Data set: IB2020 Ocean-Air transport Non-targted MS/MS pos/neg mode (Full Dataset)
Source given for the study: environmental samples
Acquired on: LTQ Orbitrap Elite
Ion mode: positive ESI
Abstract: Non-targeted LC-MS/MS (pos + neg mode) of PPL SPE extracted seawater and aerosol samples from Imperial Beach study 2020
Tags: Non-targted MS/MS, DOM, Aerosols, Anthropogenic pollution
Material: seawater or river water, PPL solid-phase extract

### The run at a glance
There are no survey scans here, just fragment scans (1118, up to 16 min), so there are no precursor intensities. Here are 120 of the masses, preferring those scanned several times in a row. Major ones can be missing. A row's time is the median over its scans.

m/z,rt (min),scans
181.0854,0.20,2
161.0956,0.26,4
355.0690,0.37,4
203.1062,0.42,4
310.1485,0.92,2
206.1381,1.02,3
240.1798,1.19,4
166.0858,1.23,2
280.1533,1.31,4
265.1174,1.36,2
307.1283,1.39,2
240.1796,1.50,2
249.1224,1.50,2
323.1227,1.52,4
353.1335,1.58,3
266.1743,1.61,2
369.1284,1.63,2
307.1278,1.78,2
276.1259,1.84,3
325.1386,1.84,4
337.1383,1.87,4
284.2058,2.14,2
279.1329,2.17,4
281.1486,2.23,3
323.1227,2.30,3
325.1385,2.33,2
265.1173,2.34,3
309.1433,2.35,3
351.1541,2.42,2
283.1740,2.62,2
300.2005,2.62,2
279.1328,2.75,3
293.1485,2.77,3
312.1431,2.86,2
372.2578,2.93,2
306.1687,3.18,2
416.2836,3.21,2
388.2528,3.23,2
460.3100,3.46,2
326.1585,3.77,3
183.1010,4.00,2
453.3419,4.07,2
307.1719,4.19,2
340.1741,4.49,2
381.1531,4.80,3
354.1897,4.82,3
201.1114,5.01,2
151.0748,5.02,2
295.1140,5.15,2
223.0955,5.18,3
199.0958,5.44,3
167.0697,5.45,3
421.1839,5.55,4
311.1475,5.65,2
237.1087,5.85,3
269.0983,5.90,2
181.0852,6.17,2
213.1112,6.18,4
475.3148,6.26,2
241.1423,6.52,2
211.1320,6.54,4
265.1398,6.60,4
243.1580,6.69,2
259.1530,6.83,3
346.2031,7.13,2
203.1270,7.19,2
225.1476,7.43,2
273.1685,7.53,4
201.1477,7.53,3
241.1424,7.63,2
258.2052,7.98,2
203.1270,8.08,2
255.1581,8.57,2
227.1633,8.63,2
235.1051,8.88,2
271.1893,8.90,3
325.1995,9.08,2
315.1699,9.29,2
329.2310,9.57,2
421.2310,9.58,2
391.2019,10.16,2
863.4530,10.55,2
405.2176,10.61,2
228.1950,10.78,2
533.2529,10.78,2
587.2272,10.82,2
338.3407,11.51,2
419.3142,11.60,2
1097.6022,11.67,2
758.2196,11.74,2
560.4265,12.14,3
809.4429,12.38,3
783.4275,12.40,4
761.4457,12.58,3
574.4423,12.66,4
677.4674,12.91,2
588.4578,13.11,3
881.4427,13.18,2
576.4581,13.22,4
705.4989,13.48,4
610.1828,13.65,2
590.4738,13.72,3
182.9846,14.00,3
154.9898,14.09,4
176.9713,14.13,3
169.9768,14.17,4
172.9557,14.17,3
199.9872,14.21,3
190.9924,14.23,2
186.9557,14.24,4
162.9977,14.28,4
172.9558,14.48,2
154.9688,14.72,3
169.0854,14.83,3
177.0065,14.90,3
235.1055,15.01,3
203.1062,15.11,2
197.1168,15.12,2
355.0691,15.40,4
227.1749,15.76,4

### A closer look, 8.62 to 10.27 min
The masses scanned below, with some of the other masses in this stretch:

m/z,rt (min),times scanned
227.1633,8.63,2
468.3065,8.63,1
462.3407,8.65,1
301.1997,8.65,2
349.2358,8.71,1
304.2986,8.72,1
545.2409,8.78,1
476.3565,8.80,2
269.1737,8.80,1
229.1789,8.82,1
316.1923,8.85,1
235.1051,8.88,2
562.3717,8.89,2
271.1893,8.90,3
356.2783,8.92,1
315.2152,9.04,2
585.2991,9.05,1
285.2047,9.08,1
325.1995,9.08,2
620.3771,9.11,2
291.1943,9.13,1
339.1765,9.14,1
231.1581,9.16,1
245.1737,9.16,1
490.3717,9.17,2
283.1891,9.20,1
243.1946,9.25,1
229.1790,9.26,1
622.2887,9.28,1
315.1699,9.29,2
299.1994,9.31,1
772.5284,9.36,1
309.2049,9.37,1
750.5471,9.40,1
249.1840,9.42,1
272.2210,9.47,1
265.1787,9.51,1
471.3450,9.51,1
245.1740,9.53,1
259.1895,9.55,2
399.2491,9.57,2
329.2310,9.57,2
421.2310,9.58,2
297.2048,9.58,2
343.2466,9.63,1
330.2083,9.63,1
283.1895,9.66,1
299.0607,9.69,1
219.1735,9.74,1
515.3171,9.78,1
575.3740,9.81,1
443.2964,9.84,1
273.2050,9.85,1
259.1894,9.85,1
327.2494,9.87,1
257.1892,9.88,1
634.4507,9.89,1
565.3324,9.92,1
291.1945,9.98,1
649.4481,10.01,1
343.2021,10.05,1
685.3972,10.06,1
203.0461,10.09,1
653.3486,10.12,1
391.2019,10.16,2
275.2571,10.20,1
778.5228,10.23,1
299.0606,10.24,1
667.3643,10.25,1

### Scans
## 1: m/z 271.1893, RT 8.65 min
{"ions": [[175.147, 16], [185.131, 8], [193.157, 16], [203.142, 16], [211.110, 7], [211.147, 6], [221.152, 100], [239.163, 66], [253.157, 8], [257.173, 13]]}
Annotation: Likely formula C15H26O4 ([M+H]+, ion C15H27O4+). Estimated probability 0.96.
Annotated peaks:
m/z 257.173 C14H25O4+ loss of CH2
m/z 239.163 C14H23O3+ loss of CH4O
m/z 221.152 C14H21O2+
m/z 203.142 C14H19O+
m/z 193.157 C13H21O+ loss of C2H6O3
m/z 185.131 C14H17+
m/z 175.147 C13H19+

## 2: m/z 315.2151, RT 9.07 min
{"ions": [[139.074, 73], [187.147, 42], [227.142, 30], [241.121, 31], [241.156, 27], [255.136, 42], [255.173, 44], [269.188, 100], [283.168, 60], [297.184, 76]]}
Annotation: Small ions: 139.074 C8H11O2+.

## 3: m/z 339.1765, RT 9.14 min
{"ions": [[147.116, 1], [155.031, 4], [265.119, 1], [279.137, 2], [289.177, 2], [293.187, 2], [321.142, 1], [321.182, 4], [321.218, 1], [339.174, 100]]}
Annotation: Composition C16H28NaO6+; not identified further. Another ion of the same compound would help confirm this. Estimated probability 0.94.
Annotated peaks:
m/z 339.174 C16H28NaO6+ (precursor)
m/z 155.031 C5H8NaO4+
m/z 147.116 C11H15+

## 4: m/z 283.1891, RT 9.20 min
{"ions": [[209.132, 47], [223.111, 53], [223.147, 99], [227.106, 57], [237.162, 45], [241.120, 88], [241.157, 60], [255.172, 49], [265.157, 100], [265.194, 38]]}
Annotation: Ion formula probably C16H27O4+. The call may need more than this one scan.

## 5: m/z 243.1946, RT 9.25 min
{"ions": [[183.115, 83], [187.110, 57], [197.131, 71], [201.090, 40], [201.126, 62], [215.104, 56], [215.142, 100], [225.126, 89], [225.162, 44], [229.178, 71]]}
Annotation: Unknown.

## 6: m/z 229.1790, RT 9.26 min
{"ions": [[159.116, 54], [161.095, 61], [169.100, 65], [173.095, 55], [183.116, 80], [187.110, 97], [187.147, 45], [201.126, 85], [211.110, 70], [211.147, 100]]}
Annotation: Ion formula probably C13H25O3+. The call may need more than this one scan.

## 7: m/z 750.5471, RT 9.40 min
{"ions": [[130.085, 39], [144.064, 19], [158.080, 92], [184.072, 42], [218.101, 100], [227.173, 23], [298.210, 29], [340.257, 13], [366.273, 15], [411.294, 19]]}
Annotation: Small ions: 158.080 C7H12NO3+, 144.064 C6H10NO3+, 130.085 C6H12NO2+.

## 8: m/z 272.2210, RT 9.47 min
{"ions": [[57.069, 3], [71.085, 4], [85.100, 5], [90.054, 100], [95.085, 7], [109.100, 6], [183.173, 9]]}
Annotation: Likely 2-(dodecanoylamino)propanoic acid, CCCCCCCCCCCC(=O)NC(C)C(=O)O or a close isomer (C15H29NO3, [M+H]+). Estimated probability 0.83. Likely class: Carboxylic acids and derivatives.
Ranked candidates for C15H29NO3 [M+H]+:
2-(dodecanoylamino)propanoic acid, CCCCCCCCCCCC(=O)NC(C)C(=O)O (41%)
N-Dodecanoyl-N-methylglycine, CCCCCCCCCCCC(=O)N(C)CC(=O)O (17%)
other (42%)
Annotated peaks:
m/z 183.173 C12H23O+ loss of C3H7NO2
m/z 109.100 C8H13+
m/z 95.085 C7H11+
m/z 90.054 C3H8NO2+
m/z 85.100 C6H13+

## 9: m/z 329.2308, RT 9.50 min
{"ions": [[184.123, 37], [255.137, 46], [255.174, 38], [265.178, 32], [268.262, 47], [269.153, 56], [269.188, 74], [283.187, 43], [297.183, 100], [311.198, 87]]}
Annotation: Ion formula probably C18H33O5+. The call may need more than this one scan.

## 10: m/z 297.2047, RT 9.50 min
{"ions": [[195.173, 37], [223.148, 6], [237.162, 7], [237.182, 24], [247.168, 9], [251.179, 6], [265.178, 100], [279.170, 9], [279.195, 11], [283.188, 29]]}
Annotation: Ion formula probably C17H29O4+. Estimated probability 0.65.
Annotated peaks:
m/z 283.188 C16H27O4+ loss of CH2
m/z 265.178 C16H25O3+ loss of CH4O
m/z 247.168 C16H23O2+
m/z 237.182 C15H25O2+ loss of C2H4O2
m/z 195.173 C13H23O+

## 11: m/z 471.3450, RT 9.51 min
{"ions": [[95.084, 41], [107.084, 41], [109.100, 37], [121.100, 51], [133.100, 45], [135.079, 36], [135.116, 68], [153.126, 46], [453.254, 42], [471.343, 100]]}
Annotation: Likely formula C30H46O4 ([M+H]+, ion C30H47O4+). Estimated probability 0.84.
Ranked candidates for C30H46O4 [M+H]+:
11-Keto-beta-boswellic acid, CC1CCC2(C)CCC3(C)C(=CC(=O)C4C5(C)CCC(O)C(C)(C(=O)O)C5CCC43C)C2C1C (6%)
Nigranoic acid, C=C(C)C1CCC2C3(C)CCC(C(C)CCC=C(C)C(=O)O)C3(C)CCC23CC13CCC(=O)O (4%)
other (90%)
Annotated peaks:
m/z 471.343 C30H47O4+ (precursor)
m/z 153.126 C10H17O+
m/z 135.116 C10H15+
m/z 135.079 C9H11O+
m/z 133.100 C10H13+
m/z 121.100 C9H13+
m/z 109.100 C8H13+
m/z 107.084 C8H11+
m/z 95.084 C7H11+

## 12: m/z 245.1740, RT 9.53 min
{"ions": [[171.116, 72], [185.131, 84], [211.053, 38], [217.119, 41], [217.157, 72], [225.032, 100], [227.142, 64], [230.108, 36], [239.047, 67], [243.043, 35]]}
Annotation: Ion formula probably C13H25O4+. The call may need more than this one scan.

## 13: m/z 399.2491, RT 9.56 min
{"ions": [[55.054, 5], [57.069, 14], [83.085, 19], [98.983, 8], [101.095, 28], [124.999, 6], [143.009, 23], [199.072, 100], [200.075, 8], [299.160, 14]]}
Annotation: Neutral formula C18H39O7P ([M+H]+); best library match Tri(butoxyethyl)phosphate, SMILES C(CC)COCCOP(=O)(OCCOCCCC)OCCOCCCC. Class: Organic acids and derivatives / Organic phosphoric acids and derivatives.
Annotated peaks:
m/z 299.160 C12H28O6P+
m/z 199.072 C6H16O5P+
m/z 143.009 C2H8O5P+
m/z 124.999 C2H6O4P+
m/z 101.095 C6H13O+
m/z 98.983 H4O4P+
m/z 83.085 C6H11+
m/z 57.069 C4H9+

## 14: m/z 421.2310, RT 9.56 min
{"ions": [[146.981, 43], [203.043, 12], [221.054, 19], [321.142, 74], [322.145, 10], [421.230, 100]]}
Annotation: Appears at about the same time as scan 13, and together they fit one molecule, C18H39O7P, as [M+H]+ there and [M+Na]+ here. The ion is then C18H39NaO7P+.
Ranked candidates for C18H39O7P [M+Na]+:
Tri(butoxyethyl)phosphate, CCCCOCCOP(=O)(OCCOCCCC)OCCOCCCC (17%)
other (83%)
Annotated peaks:
m/z 421.230 C18H39NaO7P+ (precursor)
m/z 321.142 C12H27NaO6P+
m/z 221.054 C6H15NaO5P+
m/z 203.043 C6H13NaO4P+
m/z 146.981 C2H5NaO4P+

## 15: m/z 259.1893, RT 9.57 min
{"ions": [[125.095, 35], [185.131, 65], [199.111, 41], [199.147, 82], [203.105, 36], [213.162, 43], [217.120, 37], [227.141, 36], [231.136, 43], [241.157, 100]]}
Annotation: Composition C14H27O4+; not identified further. A better scan would help confirm this.

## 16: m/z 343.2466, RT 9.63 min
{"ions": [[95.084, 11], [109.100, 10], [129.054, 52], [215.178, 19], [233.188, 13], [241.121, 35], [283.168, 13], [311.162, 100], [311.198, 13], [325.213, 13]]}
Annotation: Ion formula probably C19H35O5+. The call may need more than this one scan.

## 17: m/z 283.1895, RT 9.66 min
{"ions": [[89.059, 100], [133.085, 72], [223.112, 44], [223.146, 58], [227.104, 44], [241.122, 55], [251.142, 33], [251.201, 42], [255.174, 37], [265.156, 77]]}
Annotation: Ion formula probably C16H27O4+.

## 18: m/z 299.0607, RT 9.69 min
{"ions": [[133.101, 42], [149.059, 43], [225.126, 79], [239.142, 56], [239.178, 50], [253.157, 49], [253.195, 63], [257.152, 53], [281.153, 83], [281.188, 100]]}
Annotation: Unknown.

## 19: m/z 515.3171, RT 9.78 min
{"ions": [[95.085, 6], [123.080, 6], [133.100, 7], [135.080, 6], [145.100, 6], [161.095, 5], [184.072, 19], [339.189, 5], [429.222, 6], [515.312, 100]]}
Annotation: Small ions: 145.100 C11H13+, 135.080 C9H11O+, 133.100 C10H13+, 123.080 C8H11O+, 95.085 C7H11+.

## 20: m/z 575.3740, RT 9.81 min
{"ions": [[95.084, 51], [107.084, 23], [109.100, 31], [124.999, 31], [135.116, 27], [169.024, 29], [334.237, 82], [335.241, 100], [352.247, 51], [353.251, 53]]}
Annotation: Tentatively CCCCCCCCCCCC(=O)OCCOCCOCCOCCOCCOCCOCCOCCO or a related isomer (C28H56O10, [M+Na]+). Estimated probability 0.70. Likely class: Fatty Acyls. Another ion of the same compound would help confirm this.
Annotated peaks:
m/z 353.251 C17H37O7+
m/z 335.241 C17H35O6+
m/z 135.116 C10H15+
m/z 109.100 C8H13+
m/z 107.084 C8H11+
m/z 95.084 C7H11+

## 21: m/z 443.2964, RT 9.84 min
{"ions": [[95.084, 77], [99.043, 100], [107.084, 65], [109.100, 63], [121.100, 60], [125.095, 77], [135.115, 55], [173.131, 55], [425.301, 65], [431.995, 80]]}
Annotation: Likely formula C22H44O7 ([M+Na]+, ion C22H44NaO7+). A better scan would help confirm this. Estimated probability 0.71.
Ranked candidates for C22H44O7 [M+Na]+:
3,6,9,12,15-Pentaoxaheptacosanoicacid, CCCCCCCCCCCCOCCOCCOCCOCCOCC(=O)O (33%)
other (67%)
Annotated peaks:
m/z 173.131 C13H17+
m/z 135.115 C10H15+
m/z 125.095 C8H13O+
m/z 121.100 C9H13+
m/z 109.100 C8H13+
m/z 107.084 C8H11+
m/z 99.043 C5H7O2+
m/z 95.084 C7H11+

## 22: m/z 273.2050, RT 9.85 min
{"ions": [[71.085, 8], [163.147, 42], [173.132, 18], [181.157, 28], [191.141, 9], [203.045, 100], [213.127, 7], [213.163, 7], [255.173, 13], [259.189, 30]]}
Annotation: Likely formula C15H28O4 ([M+H]+, ion C15H29O4+). A better scan would help confirm this. Estimated probability 0.92.
Annotated peaks:
m/z 259.189 C14H27O4+ loss of CH2
m/z 191.141 C13H19O+
m/z 181.157 C12H21O+ loss of C3H8O3
m/z 173.132 C13H17+
m/z 163.147 C12H19+
m/z 71.085 C5H11+

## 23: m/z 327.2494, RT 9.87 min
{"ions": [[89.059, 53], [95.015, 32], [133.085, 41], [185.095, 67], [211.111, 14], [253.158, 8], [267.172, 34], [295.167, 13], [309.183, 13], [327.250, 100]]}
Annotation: Small ions: 133.085 C6H13O3+, 89.059 C4H9O2+.

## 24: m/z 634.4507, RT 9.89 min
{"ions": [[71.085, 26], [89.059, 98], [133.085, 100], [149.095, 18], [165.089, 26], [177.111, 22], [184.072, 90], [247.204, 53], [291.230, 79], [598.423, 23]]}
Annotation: Small ions: 149.095 C10H13O+, 133.085 C6H13O3+, 89.059 C4H9O2+, 71.085 C5H11+.

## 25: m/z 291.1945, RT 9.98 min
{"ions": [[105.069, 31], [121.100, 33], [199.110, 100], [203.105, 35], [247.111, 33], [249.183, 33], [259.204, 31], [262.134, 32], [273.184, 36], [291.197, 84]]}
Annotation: Composition C18H27O3+; not identified further. Estimated probability 0.96.
Annotated peaks:
m/z 249.183 C16H25O2+ loss of C2H2O
m/z 203.105 C13H15O2+ loss of C5H12O
m/z 121.100 C9H13+
m/z 105.069 C8H9+

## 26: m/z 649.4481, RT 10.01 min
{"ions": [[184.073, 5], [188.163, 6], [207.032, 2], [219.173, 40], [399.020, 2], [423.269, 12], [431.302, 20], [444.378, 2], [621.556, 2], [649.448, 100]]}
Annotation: Likely formula C32H66O11 ([M+Na]+, ion C32H66NaO11+). Estimated probability 0.84. Likely class: Organooxygen compounds. Another ion of the same compound would help confirm this.
Annotated peaks:
m/z 649.448 C32H66NaO11+ (precursor)
m/z 219.173 C15H23O+

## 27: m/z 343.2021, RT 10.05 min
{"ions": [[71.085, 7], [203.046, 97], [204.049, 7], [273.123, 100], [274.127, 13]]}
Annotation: Likely formula C18H31O4P ([M+H]+, ion C18H32O4P+). Estimated probability 0.89. Likely class: Organic phosphoric acids and derivatives.
Ranked candidates for C18H31O4P [M+H]+:
CCC(C)(C)c1ccc(OP(=O)(OC)OC)c(C(C)(C)CC)c1 (in silico) (20%)
other (80%)
Annotated peaks:
m/z 273.123 C13H22O4P+ loss of C5H10
m/z 203.046 C8H12O4P+
m/z 71.085 C5H11+

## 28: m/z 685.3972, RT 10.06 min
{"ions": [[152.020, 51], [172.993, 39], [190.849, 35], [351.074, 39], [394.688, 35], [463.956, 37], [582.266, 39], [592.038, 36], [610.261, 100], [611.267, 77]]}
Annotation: Ion formula probably C36H63O8P2+. Another ion of the same compound would help confirm this.

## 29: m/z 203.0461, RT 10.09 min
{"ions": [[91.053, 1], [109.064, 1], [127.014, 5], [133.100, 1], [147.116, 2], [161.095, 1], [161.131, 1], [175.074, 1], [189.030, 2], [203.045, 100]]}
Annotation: Ion formula probably C8H12O4P+. Estimated probability 0.54.
Ranked candidates for C8H11O4P [M+H]+:
dimethyl phenyl phosphate, COP(=O)(OC)Oc1ccccc1 (47%)
other (53%)
Annotated peaks:
m/z 203.045 C8H12O4P+ (precursor)
m/z 189.030 C7H10O4P+ loss of CH2
m/z 127.014 C2H8O4P+ loss of C6H4
m/z 109.064 C7H9O+ loss of CH3O3P
m/z 91.053 C7H7+

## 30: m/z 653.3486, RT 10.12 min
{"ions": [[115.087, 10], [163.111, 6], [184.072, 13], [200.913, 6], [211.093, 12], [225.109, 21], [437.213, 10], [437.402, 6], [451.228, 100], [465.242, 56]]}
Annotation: Likely formula C32H54O12 ([M+Na]+, ion C32H54NaO12+). A better scan would help confirm this. Estimated probability 0.92.
Annotated peaks:
m/z 465.242 C23H38NaO8+
m/z 451.228 C22H36NaO8+
m/z 437.213 C23H33O8+
m/z 225.109 C10H18NaO4+
m/z 211.093 C9H16NaO4+
m/z 163.111 C11H15O+

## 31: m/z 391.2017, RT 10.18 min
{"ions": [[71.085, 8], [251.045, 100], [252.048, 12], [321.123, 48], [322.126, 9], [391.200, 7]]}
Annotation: Likely formula C22H31O4P ([M+H]+, ion C22H32O4P+). Estimated probability 0.99. Likely class: Organic phosphoric acids and derivatives.
Ranked candidates for C22H31O4P [M+H]+:
bis[4-(2-methylbutan-2-yl)phenyl] hydrogen phosphate, CCC(C)(C)c1ccc(OP(=O)(O)Oc2ccc(C(C)(C)CC)cc2)cc1 (21%)
Isodecyl diphenyl phosphate, CC(C)CCCCCCCOP(=O)(Oc1ccccc1)Oc1ccccc1 (4%)
other (75%)
Annotated peaks:
m/z 391.200 C22H32O4P+ (precursor)
m/z 321.123 C17H22O4P+ loss of C5H10
m/z 251.045 C12H12O4P+
m/z 71.085 C5H11+

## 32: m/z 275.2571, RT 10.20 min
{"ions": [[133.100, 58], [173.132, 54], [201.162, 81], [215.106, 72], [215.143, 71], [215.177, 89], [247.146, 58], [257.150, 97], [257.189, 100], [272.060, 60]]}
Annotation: Composition C16H35O3+; not identified further. A better scan would help confirm this.

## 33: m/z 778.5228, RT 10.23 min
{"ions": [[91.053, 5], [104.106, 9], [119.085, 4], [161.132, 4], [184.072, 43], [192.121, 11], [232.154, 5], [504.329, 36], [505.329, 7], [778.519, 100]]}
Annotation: Small ions: 104.106 C5H14NO+, 91.053 C7H7+.

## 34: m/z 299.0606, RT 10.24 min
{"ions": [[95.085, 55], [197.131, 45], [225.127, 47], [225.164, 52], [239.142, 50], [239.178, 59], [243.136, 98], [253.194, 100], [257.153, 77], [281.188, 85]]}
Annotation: Small ions: 95.085 C7H11+.

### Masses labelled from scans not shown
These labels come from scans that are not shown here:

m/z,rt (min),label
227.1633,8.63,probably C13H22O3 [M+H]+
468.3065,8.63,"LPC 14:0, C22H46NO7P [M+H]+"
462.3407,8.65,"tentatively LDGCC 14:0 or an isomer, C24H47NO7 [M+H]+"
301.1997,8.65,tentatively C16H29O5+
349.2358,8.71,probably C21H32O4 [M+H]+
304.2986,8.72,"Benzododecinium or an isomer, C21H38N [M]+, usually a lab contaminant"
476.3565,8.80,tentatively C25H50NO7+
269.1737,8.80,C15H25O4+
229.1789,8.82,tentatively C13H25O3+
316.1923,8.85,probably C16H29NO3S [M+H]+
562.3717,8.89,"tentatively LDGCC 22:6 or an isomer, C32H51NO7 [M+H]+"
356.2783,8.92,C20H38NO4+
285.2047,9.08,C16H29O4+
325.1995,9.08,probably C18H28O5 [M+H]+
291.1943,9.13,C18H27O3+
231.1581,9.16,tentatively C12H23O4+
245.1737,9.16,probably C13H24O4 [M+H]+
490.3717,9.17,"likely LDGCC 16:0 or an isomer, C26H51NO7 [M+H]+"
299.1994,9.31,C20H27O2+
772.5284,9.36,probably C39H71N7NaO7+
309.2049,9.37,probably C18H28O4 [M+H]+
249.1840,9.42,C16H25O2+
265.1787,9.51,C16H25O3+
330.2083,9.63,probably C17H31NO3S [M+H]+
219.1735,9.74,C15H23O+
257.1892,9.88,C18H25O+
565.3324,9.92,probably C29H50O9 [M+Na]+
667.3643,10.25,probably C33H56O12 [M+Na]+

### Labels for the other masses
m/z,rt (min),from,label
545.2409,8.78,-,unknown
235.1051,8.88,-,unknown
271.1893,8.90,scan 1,probably C15H26O4 [M+H]+
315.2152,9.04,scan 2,unknown
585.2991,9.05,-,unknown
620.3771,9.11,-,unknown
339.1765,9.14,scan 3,probably C16H28NaO6+
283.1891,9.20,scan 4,tentatively C16H27O4+
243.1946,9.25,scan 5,unknown
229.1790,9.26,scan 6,tentatively C13H25O3+
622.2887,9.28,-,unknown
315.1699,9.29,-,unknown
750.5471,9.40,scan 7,unknown
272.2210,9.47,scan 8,"likely 2-(dodecanoylamino)propanoic acid or an isomer, C15H29NO3 [M+H]+"
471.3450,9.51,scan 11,probably C30H46O4 [M+H]+
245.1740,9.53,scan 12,tentatively C13H25O4+
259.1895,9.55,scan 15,probably C14H27O4+
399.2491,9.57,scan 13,"putatively Tri(butoxyethyl)phosphate, C18H39O7P [M+H]+, usually a lab contaminant"
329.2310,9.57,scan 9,tentatively C18H33O5+
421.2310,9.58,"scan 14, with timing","probably [M+Na]+ of the molecule that gives 399.2491 (putatively Tri(butoxyethyl)phosphate), usually a lab contaminant"
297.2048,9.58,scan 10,tentatively C17H29O4+
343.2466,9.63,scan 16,tentatively C19H35O5+
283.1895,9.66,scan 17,tentatively C16H27O4+
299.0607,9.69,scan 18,unknown
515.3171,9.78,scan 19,unknown
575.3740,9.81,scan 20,"tentatively CCCCCCCCCCCC(=O)OCCOCCOCCOCCOCCOCCOCCOCCO or an isomer, C28H56O10 [M+Na]+, usually a lab contaminant"
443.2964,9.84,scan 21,probably C22H44O7 [M+Na]+
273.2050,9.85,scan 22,probably C15H28O4 [M+H]+
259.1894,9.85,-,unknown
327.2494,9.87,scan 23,unknown
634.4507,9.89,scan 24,unknown
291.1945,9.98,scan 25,C18H27O3+
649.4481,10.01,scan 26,probably C32H66O11 [M+Na]+
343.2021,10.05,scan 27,probably C18H31O4P [M+H]+
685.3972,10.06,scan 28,tentatively C36H63O8P2+
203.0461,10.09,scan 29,tentatively C8H12O4P+
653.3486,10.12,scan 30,probably C32H54O12 [M+Na]+
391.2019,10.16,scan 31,probably C22H31O4P [M+H]+
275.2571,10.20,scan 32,probably C16H35O3+
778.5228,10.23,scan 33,unknown
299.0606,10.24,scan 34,unknown

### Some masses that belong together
- At 9.57 min, 2 masses probably come from one molecule, putatively Tri(butoxyethyl)phosphate (C18H39O7P), usually a lab contaminant: 399.2491 [M+H]+ and 421.2310 [M+Na]+.